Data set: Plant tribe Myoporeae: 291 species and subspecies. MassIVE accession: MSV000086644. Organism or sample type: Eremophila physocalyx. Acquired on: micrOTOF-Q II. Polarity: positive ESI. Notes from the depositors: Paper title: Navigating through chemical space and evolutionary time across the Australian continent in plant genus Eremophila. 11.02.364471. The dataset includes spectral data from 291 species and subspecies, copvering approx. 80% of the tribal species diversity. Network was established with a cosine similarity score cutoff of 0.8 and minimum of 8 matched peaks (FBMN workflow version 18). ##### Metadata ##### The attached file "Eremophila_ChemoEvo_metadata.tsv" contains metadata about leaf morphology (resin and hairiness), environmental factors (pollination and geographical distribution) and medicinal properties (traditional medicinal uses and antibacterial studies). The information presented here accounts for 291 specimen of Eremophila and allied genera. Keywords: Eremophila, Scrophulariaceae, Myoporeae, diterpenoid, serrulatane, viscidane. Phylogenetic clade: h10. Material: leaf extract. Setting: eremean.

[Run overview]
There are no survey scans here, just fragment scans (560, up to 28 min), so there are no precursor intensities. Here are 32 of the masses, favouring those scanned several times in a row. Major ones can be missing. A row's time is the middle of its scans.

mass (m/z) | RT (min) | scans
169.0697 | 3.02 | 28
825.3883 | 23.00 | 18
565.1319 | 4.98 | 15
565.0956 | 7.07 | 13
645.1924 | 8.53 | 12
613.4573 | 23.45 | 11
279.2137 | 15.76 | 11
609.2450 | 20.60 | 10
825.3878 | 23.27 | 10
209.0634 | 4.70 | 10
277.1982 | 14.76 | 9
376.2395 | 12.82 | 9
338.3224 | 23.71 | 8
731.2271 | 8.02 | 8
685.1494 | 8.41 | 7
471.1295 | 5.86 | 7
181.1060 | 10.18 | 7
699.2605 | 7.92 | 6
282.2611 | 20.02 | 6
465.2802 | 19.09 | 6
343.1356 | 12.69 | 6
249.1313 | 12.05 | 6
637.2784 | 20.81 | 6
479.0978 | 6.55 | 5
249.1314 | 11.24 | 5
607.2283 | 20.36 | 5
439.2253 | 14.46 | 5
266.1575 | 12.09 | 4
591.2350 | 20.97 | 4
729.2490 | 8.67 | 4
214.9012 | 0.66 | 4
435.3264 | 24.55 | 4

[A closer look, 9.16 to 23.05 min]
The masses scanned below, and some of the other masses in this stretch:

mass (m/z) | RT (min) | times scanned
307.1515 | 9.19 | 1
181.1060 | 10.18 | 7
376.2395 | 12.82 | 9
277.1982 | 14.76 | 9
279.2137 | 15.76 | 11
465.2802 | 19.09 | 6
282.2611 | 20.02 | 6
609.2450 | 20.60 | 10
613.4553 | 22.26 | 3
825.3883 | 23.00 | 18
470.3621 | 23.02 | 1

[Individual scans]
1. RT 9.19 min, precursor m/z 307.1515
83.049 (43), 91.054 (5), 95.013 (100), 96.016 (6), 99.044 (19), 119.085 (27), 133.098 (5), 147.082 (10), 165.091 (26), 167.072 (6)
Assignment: Ion formula probably C17H23O5+.
Peak formulas, by exact mass:
- 165.091: C10H13O2+
- 147.082: C10H11O+
- 119.085: C9H11+
- 99.044: C5H7O2+
- 95.013: C5H3O2+
- 91.054: C7H7+
- 83.049: C5H7O+

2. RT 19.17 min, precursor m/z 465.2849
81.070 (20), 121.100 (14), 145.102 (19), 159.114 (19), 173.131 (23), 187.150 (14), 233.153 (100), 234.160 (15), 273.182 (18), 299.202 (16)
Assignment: Ion formula probably C26H41O7+.
Peak formulas, by exact mass:
- 299.202: C20H27O2+
- 273.182: C18H25O2+
- 233.153: C15H21O2+
- 173.131: C13H17+
- 145.102: C11H13+
- 121.100: C9H13+
- 81.070: C6H9+

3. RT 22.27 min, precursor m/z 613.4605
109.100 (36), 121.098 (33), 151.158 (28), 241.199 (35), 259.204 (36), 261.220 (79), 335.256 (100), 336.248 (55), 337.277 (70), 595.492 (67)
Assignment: Ion formula probably C35H65O8+. This scan alone may not settle the call.
Possible structures for C35H64O8 [M+H]+ (probability):
- Annomuricin B, CCCCCCCCCCCCC(O)C1CCC(C(O)CCCC(O)C(O)CCCCCC(O)CC2=CC(C)OC2=O)O1: 0.25
- CCCCCCCCCCCCC(O)C1CCC(C(O)CCCCC(O)CCCCCC(O)CC2=CC(C)(O)OC2=O)O1: 0.13
- donnaienin, CCCCCCCCCCCCCCC(O)C1CC(O)C(C(O)CCC(O)CCCCCC(O)CC2=CC(C)OC2=O)O1: 0.03
- not listed: 0.59
Peak formulas, by exact mass:
- 337.277: C21H37O3+
- 335.256: C21H35O3+
- 261.220: C18H29O+
- 259.204: C18H27O+
- 109.100: C8H13+

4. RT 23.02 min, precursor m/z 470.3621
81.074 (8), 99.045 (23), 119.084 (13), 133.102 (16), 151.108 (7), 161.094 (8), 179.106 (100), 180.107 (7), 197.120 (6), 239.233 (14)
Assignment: Ion formula probably C30H48NO3+.
Peak formulas, by exact mass:
- 179.106: C11H15O2+
- 161.094: C11H13O+
- 133.102: C10H13+
- 119.084: C9H11+
- 99.045: C5H7O2+

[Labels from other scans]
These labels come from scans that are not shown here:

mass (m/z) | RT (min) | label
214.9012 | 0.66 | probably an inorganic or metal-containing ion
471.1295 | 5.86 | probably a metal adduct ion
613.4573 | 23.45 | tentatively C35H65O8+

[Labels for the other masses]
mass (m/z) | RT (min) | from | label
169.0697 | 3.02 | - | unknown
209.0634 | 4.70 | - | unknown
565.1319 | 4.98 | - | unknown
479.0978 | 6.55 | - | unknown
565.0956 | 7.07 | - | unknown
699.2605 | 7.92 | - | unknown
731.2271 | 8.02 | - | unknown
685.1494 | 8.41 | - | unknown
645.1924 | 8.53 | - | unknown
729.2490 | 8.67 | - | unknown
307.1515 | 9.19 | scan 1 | tentatively C17H23O5+
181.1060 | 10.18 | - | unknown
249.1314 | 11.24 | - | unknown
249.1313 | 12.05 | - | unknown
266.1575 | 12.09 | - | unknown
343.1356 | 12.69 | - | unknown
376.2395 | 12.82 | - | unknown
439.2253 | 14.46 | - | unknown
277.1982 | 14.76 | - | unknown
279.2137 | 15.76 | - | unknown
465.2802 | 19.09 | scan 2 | tentatively C26H41O7+
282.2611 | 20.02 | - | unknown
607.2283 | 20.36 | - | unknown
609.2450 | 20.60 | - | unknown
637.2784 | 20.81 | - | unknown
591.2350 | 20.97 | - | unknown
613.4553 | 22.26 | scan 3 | tentatively C35H65O8+
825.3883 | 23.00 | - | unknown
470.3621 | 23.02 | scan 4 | tentatively C30H48NO3+
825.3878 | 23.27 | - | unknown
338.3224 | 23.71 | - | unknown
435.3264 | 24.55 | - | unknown